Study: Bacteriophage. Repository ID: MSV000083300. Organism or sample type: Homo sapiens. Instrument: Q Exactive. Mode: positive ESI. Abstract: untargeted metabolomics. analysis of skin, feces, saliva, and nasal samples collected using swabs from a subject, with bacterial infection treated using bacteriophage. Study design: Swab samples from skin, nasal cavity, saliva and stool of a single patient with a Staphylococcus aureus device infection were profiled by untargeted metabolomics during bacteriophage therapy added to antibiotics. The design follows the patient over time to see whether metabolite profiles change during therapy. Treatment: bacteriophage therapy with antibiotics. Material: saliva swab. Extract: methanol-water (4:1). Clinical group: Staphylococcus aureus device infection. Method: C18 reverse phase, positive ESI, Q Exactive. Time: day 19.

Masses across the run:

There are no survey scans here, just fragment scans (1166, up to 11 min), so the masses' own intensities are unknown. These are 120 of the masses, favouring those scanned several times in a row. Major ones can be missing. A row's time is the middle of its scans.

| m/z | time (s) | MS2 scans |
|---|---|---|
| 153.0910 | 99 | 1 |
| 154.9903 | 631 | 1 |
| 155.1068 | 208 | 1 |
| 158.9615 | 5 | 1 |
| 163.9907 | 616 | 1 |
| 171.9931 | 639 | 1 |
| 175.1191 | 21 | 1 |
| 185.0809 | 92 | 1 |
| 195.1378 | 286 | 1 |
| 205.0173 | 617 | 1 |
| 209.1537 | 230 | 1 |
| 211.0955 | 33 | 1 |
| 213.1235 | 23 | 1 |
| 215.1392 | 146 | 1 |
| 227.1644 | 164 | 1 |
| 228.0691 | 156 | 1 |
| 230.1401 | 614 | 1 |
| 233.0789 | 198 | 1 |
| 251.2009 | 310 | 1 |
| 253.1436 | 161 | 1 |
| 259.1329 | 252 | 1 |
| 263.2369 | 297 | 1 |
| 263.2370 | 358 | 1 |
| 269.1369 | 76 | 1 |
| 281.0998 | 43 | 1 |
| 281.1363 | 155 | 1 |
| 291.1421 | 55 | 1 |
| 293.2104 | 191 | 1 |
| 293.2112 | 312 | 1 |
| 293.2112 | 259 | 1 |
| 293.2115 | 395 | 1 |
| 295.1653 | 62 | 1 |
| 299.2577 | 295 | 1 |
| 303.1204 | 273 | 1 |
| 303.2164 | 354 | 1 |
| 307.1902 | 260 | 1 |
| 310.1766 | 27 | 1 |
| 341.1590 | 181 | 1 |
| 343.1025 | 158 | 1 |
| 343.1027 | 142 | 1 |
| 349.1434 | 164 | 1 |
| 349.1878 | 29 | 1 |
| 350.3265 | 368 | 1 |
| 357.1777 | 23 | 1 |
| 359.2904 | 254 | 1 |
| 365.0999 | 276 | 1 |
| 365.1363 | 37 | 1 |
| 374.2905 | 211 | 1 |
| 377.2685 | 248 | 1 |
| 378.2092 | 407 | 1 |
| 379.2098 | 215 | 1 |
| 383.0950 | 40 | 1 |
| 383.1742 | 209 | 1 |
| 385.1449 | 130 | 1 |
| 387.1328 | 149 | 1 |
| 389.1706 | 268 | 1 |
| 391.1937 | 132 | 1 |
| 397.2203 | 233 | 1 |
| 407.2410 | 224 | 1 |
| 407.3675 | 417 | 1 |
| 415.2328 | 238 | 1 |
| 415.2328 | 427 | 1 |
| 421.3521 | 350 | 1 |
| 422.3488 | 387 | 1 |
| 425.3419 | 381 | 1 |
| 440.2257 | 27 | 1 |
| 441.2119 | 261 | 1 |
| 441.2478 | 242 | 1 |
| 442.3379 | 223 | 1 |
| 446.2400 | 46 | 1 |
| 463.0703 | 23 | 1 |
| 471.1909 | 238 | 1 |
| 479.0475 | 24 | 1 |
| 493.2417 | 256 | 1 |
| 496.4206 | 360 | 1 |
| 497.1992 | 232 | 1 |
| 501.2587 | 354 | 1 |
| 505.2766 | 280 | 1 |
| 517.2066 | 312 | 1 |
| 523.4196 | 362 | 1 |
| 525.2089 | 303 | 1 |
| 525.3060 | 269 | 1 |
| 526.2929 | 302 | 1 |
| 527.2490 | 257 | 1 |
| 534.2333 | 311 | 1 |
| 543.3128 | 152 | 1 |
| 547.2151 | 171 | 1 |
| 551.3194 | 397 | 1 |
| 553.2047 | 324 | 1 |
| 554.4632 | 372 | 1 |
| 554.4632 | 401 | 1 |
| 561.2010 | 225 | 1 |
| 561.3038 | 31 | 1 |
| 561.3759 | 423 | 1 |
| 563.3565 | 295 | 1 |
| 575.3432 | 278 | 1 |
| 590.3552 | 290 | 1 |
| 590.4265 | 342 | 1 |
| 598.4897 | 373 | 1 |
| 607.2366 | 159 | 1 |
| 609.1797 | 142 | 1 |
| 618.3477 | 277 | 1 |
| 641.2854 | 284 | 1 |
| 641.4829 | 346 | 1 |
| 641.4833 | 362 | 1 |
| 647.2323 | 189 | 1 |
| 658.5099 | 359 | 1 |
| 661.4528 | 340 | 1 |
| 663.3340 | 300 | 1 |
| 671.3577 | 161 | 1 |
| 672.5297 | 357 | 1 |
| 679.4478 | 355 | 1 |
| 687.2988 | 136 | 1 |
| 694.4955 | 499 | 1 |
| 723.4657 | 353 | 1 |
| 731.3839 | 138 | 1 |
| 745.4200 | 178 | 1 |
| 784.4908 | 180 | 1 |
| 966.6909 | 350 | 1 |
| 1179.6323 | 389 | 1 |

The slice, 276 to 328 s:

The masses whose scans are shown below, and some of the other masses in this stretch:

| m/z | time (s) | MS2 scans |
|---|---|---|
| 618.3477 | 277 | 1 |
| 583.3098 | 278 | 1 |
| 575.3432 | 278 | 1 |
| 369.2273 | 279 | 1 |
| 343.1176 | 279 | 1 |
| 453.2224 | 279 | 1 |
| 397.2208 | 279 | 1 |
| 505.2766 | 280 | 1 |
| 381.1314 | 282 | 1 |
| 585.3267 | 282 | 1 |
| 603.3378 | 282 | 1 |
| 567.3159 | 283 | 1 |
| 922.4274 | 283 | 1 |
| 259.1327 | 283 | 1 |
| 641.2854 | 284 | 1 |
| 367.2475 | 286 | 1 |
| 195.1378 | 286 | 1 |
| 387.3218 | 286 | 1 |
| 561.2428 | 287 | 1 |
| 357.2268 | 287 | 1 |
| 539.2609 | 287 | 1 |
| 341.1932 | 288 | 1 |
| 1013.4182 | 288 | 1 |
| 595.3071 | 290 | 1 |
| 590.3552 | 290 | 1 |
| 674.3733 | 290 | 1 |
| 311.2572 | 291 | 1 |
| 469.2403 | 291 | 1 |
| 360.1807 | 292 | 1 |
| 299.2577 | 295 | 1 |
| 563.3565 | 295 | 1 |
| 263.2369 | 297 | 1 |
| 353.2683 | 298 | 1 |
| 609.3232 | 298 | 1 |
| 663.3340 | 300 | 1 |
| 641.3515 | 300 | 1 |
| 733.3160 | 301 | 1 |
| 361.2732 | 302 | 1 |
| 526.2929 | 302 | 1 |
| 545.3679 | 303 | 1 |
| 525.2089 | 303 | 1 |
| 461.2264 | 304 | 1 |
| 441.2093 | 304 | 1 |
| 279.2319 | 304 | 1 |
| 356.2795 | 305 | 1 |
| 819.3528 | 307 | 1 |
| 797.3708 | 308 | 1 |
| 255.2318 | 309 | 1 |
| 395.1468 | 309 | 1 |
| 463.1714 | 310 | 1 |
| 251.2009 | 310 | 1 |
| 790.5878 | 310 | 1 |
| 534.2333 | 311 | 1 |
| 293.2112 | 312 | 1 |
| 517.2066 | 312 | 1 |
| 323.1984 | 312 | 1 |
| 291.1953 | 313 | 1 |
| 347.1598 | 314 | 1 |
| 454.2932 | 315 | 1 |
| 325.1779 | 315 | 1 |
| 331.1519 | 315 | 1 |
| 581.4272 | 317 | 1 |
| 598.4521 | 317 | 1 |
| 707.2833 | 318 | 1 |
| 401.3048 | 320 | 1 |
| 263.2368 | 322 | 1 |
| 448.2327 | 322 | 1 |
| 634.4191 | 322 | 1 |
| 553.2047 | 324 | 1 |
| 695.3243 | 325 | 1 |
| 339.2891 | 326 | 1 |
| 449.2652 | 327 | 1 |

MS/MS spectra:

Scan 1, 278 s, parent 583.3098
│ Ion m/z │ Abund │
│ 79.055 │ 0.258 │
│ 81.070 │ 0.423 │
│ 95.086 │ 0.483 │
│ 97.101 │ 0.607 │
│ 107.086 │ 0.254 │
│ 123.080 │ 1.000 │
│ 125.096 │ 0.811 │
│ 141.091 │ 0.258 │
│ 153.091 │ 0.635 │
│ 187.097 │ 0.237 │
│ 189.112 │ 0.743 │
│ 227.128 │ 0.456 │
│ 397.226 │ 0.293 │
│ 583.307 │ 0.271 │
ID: Small ions: 153.091 C9H13O2+, 125.096 C8H13O+, 123.080 C8H11O+, 97.101 C7H13+, 95.086 C7H11+. Tentative formulas, best first: C30H47O11+, score 0.11. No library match.

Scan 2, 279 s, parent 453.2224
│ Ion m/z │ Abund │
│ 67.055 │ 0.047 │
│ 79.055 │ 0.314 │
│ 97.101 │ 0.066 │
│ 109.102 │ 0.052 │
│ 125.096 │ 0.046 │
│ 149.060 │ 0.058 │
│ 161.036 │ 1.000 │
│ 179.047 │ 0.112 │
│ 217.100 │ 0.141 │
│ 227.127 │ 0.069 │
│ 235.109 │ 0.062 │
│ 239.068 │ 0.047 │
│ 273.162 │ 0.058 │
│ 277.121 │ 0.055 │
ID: Small ions: 109.102 C8H13+, 97.101 C7H13+, 79.055 C6H7+. Formula: undetermined. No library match.

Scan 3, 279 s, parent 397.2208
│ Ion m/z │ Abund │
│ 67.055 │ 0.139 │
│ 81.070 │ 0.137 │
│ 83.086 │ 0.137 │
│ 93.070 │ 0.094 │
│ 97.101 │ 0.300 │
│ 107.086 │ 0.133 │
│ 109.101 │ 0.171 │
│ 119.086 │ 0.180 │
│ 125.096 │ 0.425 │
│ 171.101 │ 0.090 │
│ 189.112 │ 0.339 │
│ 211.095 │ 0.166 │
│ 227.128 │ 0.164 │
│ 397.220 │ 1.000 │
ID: Small ions: 125.096 C8H13O+, 119.086 C9H11+, 109.101 C8H13+, 97.101 C7H13+, 67.055 C5H7+. Formula: undetermined. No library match.

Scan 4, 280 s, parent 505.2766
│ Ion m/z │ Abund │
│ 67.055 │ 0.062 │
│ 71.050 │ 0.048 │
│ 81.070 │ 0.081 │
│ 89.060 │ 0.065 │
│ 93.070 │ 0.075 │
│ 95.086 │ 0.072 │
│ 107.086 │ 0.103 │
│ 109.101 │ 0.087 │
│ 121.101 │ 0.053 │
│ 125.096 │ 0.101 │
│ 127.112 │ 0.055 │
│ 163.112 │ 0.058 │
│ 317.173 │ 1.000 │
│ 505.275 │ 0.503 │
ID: C26H42NaO8+; most likely C26H42O8 as [M+Na]+. No structure assigned. A better scan would help confirm this.

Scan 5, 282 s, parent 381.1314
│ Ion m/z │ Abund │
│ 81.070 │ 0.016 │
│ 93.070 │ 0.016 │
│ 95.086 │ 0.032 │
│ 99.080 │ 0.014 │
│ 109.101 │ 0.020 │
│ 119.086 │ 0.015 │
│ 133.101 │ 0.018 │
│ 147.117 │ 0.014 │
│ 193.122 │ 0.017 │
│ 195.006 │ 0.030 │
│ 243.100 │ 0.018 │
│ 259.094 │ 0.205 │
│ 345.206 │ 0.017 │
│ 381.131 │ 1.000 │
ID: C20H22NaO6+; most likely C20H22O6 as [M+Na]+. No structure assigned.

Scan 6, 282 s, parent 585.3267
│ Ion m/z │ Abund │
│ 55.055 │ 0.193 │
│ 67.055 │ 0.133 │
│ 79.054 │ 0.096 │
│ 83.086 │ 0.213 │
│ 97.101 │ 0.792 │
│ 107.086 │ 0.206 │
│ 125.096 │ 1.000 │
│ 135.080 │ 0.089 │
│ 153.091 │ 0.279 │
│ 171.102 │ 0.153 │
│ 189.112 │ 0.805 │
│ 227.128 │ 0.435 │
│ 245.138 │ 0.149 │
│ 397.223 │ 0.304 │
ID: Assigned product ions: 227.128 C12H19O4+, 189.112 C9H17O4+, 125.096 C8H13O+, 97.101 C7H13+. Best ion formula, uncertain: C30H49O11+.

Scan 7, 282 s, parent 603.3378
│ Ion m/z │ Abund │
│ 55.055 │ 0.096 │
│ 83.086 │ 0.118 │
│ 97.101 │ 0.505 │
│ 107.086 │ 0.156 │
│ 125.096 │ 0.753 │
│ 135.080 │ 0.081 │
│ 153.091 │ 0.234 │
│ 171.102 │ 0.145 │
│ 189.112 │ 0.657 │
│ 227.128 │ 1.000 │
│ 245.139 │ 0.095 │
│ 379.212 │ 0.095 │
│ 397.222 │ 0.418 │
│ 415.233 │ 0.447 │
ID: Assigned ions: 227.128 C12H19O4+, 125.096 C8H13O+. Best ion formula, uncertain: C30H51O12+.

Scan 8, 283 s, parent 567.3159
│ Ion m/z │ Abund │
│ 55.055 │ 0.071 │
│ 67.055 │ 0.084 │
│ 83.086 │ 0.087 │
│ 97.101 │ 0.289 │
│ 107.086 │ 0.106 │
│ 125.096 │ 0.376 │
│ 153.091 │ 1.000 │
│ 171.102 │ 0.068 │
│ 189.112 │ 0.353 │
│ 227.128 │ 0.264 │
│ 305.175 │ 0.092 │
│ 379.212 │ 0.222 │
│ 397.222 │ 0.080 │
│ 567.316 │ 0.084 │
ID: Best ion formula, uncertain: C30H47O10+. Another ion of the same compound would help confirm this.

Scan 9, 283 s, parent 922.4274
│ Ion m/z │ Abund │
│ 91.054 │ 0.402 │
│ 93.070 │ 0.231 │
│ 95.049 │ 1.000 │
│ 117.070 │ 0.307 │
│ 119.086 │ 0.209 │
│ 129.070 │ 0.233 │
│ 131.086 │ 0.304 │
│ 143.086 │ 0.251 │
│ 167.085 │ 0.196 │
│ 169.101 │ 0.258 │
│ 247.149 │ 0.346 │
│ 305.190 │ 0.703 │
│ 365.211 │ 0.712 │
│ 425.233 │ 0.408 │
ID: Small ions: 169.101 C13H13+, 131.086 C10H11+, 117.070 C9H9+, 95.049 C6H7O+, 91.054 C7H7+. Formula: undetermined. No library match.

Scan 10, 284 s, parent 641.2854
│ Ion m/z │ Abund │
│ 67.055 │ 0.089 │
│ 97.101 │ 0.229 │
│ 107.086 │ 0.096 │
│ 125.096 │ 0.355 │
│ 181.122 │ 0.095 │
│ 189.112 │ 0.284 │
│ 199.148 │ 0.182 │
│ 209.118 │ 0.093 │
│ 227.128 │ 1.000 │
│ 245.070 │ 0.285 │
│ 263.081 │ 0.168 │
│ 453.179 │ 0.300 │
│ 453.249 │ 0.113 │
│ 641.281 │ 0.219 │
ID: Small ions: 125.096 C8H13O+, 107.086 C8H11+, 97.101 C7H13+, 67.055 C5H7+. Tentative formulas, best first: C29H45N4O10S+, score 0.11. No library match.

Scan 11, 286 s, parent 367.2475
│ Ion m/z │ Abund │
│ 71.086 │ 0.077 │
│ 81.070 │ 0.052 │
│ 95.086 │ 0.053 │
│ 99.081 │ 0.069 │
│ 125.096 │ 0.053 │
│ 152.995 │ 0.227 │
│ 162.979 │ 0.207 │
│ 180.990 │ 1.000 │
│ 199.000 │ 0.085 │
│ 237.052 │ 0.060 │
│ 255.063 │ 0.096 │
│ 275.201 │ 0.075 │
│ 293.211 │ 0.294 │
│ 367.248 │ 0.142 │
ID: Small ions: 125.096 C8H13O+, 99.081 C6H11O+, 95.086 C7H11+, 81.070 C6H9+, 71.086 C5H11+. Formula: undetermined. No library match.

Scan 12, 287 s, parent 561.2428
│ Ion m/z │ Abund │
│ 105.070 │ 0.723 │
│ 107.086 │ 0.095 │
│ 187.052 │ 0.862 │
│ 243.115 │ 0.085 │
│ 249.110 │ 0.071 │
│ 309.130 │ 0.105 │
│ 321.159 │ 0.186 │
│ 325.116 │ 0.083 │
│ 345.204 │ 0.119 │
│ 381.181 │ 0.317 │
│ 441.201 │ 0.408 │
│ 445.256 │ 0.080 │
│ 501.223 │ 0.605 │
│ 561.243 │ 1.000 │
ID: Neutral losses: C2H4O2 to 501.223, C6H12O6 to 381.181. Small ions: 107.086 C8H11+, 105.070 C8H9+. Formula: undetermined. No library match.

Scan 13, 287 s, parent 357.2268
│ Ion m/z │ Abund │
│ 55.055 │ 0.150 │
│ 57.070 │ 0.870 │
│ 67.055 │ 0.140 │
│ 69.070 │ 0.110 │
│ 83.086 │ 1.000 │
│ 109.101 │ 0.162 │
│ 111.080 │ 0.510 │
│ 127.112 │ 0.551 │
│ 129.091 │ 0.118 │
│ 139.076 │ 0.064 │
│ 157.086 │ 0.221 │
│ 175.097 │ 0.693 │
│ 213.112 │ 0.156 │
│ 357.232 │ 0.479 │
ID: Assigned product ions: 83.086 C6H11+, 57.070 C4H9+. Best ion formula, uncertain: C19H33O6+.

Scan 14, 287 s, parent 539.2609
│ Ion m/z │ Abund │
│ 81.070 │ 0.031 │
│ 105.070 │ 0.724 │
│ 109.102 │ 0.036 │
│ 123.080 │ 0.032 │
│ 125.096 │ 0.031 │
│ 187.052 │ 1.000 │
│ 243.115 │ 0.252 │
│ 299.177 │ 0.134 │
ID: Small ions: 105.070 C8H9+. Tentative formulas, best first: C29H40NaO8+, score 0.20. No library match.

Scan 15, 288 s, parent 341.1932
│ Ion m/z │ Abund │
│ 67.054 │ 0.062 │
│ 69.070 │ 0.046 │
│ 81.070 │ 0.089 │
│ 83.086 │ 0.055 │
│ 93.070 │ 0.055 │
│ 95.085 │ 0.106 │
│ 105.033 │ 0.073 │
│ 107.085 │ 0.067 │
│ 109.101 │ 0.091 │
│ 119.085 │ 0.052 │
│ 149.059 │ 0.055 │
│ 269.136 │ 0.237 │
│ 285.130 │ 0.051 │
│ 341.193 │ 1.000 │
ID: Neutral losses: C4H8 to 285.130. Best ion formula, uncertain: C16H30NaO6+. A better scan would help confirm this.

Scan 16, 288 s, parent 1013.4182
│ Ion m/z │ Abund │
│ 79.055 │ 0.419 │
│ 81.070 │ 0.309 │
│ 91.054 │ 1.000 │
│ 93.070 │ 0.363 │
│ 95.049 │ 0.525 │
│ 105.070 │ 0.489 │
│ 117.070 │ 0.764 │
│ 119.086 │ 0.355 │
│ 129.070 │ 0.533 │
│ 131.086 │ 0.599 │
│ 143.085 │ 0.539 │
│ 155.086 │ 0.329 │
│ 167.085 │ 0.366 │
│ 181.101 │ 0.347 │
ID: Small ions: 143.085 C11H11+, 131.086 C10H11+, 129.070 C10H9+, 117.070 C9H9+, 91.054 C7H7+. Formula: undetermined. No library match.

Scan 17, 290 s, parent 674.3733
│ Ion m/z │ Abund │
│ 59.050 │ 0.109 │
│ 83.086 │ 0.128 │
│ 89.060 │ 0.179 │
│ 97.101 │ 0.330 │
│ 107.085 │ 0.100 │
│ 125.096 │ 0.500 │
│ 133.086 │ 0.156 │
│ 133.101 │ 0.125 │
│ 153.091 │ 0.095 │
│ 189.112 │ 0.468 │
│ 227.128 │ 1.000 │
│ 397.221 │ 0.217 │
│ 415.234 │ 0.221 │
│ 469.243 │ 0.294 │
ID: Best ion formula, uncertain: C33H56NO13+. Another ion of the same compound would help confirm this.

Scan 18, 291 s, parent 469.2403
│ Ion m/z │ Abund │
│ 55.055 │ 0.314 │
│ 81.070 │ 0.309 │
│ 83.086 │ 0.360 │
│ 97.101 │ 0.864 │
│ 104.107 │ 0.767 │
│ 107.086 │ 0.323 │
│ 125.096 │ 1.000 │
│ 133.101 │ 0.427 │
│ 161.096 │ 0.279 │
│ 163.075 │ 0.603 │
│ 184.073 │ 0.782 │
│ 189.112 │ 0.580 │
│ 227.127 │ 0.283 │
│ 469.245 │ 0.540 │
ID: Small ions: 133.101 C10H13+, 125.096 C8H13O+, 104.107 C5H14NO+, 97.101 C7H13+, 83.086 C6H11+. Formula: undetermined. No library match.

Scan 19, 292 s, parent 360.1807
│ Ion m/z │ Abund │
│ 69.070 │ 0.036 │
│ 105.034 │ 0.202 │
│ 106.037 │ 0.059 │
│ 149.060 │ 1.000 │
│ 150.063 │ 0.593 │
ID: Assigned ions: 149.060 C9H9O2+, 105.034 C7H5O+. Best ion formula, uncertain: C20H26NO5+.

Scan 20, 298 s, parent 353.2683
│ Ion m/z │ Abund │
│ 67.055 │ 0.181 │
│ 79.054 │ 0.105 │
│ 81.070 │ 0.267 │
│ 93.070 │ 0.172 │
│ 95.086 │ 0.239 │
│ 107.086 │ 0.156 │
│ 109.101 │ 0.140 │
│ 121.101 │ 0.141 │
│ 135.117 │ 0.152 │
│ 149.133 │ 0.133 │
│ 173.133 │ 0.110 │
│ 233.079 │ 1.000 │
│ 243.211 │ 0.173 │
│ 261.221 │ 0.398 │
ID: Fragments: 261.221 C18H29O+, 243.211 C18H27+, 95.086 C7H11+, 93.070 C7H9+, 81.070 C6H9+, 67.055 C5H7+. The ion is C21H37O4+.

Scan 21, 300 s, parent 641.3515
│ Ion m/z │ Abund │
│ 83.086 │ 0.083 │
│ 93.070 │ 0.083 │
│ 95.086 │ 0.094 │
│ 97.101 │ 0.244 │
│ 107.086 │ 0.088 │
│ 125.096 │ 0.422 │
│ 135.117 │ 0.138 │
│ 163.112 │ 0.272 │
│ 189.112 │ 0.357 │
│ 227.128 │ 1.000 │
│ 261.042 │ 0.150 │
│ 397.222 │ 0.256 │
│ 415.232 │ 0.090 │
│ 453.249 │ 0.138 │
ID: Best ion formula, uncertain: C31H54NaO12+. Another ion of the same compound would help confirm this.

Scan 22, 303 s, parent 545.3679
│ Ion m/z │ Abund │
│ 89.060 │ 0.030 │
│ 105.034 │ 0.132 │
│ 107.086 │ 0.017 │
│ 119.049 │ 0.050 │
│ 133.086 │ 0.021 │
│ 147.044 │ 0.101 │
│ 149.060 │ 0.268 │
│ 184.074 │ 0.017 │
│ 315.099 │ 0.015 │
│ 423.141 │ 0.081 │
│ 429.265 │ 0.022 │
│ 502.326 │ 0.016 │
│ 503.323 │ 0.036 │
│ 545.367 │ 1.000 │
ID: Best ion formula, uncertain: C27H54NaO9+. Another ion of the same compound would help confirm this.

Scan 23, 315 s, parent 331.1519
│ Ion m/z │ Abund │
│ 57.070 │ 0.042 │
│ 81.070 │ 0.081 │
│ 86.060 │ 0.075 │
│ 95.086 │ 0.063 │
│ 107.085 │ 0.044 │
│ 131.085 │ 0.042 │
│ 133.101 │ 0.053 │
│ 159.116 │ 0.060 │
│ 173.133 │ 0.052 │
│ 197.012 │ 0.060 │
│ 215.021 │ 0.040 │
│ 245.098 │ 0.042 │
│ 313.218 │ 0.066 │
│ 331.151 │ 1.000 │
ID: Peaks explained: 173.133 C13H17+, 159.116 C12H15+, 133.101 C10H13+, 107.085 C8H11+, 95.086 C7H11+, 81.070 C6H9+. Best ion formula, uncertain: C17H24NaO5+.

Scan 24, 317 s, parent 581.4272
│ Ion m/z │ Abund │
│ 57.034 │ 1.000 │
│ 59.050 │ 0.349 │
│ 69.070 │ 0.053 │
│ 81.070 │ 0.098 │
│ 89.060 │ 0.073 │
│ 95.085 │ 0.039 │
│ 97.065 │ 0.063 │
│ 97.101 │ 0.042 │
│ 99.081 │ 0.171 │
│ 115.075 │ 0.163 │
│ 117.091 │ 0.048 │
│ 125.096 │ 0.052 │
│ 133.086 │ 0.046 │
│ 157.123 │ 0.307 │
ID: Assigned product ions: 157.123 C9H17O2+, 99.081 C6H11O+, 59.050 C3H7O+, 57.034 C3H5O+. The ion is C30H61O10+. Likely class: Organooxygen compounds.

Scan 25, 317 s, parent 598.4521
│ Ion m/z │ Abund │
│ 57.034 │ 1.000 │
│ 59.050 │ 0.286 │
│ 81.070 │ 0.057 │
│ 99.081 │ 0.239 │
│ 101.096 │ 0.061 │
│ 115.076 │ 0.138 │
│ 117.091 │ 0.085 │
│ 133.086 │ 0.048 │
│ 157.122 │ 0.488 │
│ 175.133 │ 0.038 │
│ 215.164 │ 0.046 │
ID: Peaks explained: 157.122 C9H17O2+, 57.034 C3H5O+. C30H64NO10+; most likely C30H60O10 as [M+NH4]+. No structure assigned. Likely class: Organooxygen compounds.
Possible structures for C30H60O10 [M+NH4]+ (probability):
  C=CCOCC(C)OCC(C)OCC(C)OCC(C)OCC(C)OCC(C)OCC(C)OCC(C)OCC(C)O (in silico), p=0.18
  C=CCOC(C)COC(C)COC(C)COC(C)COC(C)COC(C)COC(C)COC(C)COC(C)CO (in silico), p=0.05
  none of these, p=0.77

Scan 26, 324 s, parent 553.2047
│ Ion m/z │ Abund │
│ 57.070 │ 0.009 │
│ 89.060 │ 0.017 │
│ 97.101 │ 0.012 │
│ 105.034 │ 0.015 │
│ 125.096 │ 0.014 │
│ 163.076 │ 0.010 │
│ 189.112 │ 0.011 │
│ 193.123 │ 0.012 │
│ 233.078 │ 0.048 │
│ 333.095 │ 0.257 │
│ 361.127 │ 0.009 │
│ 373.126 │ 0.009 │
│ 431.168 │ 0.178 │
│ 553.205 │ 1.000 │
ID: C28H34NaO10+; most likely C28H34O10 as [M+Na]+. No structure assigned. Likely class: Benzene and substituted derivatives. Another ion of the same compound would help confirm this.

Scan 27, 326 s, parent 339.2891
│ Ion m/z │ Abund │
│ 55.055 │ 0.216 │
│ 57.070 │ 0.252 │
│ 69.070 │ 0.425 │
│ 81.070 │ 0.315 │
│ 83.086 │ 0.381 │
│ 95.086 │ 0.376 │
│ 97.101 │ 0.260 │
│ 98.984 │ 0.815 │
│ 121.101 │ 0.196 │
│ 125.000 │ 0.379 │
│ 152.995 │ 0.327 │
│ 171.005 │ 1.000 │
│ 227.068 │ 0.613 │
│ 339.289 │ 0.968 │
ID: Fragments: 83.086 C6H11+, 69.070 C5H9+. The ion is C21H39O3+.

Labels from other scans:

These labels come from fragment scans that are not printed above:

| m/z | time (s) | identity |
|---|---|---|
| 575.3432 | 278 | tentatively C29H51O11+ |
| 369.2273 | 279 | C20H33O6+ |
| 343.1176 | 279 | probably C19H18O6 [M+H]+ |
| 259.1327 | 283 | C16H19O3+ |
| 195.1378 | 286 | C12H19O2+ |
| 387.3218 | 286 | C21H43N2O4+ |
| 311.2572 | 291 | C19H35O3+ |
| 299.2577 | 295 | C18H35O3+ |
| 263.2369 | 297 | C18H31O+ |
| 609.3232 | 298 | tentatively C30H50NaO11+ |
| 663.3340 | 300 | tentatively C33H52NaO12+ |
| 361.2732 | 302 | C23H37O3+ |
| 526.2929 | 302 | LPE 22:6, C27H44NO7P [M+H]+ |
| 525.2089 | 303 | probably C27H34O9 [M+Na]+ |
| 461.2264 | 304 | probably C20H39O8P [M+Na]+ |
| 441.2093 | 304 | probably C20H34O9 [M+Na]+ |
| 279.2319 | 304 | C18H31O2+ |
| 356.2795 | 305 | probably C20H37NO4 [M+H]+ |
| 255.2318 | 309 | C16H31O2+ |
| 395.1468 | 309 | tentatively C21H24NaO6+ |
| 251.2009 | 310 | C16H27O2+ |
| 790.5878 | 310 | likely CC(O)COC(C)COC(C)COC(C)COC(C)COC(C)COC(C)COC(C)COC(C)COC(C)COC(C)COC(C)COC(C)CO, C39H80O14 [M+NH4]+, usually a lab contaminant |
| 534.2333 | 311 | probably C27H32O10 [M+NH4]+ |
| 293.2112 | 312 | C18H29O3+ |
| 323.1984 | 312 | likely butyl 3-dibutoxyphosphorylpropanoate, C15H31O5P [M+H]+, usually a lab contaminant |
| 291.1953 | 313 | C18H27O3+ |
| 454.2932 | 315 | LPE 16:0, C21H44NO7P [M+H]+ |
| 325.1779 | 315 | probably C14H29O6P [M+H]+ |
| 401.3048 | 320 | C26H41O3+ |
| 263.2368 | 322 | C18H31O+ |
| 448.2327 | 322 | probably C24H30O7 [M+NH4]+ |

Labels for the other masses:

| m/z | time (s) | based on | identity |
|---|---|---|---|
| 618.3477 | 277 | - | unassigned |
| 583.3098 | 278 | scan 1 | unassigned |
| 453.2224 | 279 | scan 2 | unassigned |
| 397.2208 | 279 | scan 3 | unassigned |
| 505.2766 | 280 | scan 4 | probably C26H42O8 [M+Na]+ |
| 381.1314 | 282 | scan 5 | probably C20H22O6 [M+Na]+ |
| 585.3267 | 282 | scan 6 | tentatively C30H49O11+ |
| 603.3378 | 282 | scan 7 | tentatively C30H51O12+ |
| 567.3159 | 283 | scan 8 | tentatively C30H47O10+ |
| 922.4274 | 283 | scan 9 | unassigned |
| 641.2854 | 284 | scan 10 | unassigned |
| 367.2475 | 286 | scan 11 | unassigned |
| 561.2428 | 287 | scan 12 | unassigned |
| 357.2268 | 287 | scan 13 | tentatively C19H33O6+ |
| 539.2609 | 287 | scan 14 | unassigned |
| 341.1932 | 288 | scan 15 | tentatively C16H30NaO6+ |
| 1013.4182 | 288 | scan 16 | unassigned |
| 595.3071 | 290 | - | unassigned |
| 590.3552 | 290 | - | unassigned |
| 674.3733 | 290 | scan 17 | tentatively C33H56NO13+ |
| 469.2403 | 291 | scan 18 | unassigned |
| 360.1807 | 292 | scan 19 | tentatively C20H26NO5+ |
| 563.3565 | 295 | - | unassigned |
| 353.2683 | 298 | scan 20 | C21H37O4+ |
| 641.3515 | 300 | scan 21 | tentatively C31H54NaO12+ |
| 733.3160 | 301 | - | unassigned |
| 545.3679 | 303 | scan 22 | tentatively C27H54NaO9+ |
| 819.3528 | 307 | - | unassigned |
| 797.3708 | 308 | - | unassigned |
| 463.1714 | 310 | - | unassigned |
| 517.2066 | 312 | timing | probably [M+H]+ of the molecule that gives 534.2333 (C27H32O10) |
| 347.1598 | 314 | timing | probably [M+Na]+ of the molecule that gives 325.1779 (C14H29O6P) |
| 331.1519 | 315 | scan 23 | tentatively C17H24NaO5+ |
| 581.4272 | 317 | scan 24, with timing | probably [M+H]+ of the molecule that gives 598.4521 (C30H60O10) |
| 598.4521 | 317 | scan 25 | probably C30H60O10 [M+NH4]+ |
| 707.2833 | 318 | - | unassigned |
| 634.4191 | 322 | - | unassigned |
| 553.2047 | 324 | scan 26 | probably C28H34O10 [M+Na]+ |
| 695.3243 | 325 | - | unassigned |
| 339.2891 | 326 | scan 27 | C21H39O3+ |
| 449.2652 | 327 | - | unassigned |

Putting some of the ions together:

- At 311 s, 2 masses probably come from one molecule, C27H32O10: 534.2333 [M+NH4]+ and 517.2066 [M+H]+.
- At 315 s, 2 masses probably come from one molecule, C14H29O6P: 325.1779 [M+H]+ and 347.1598 [M+Na]+.
- At 317 s, 2 masses probably come from one molecule, C30H60O10: 598.4521 [M+NH4]+ and 581.4272 [M+H]+.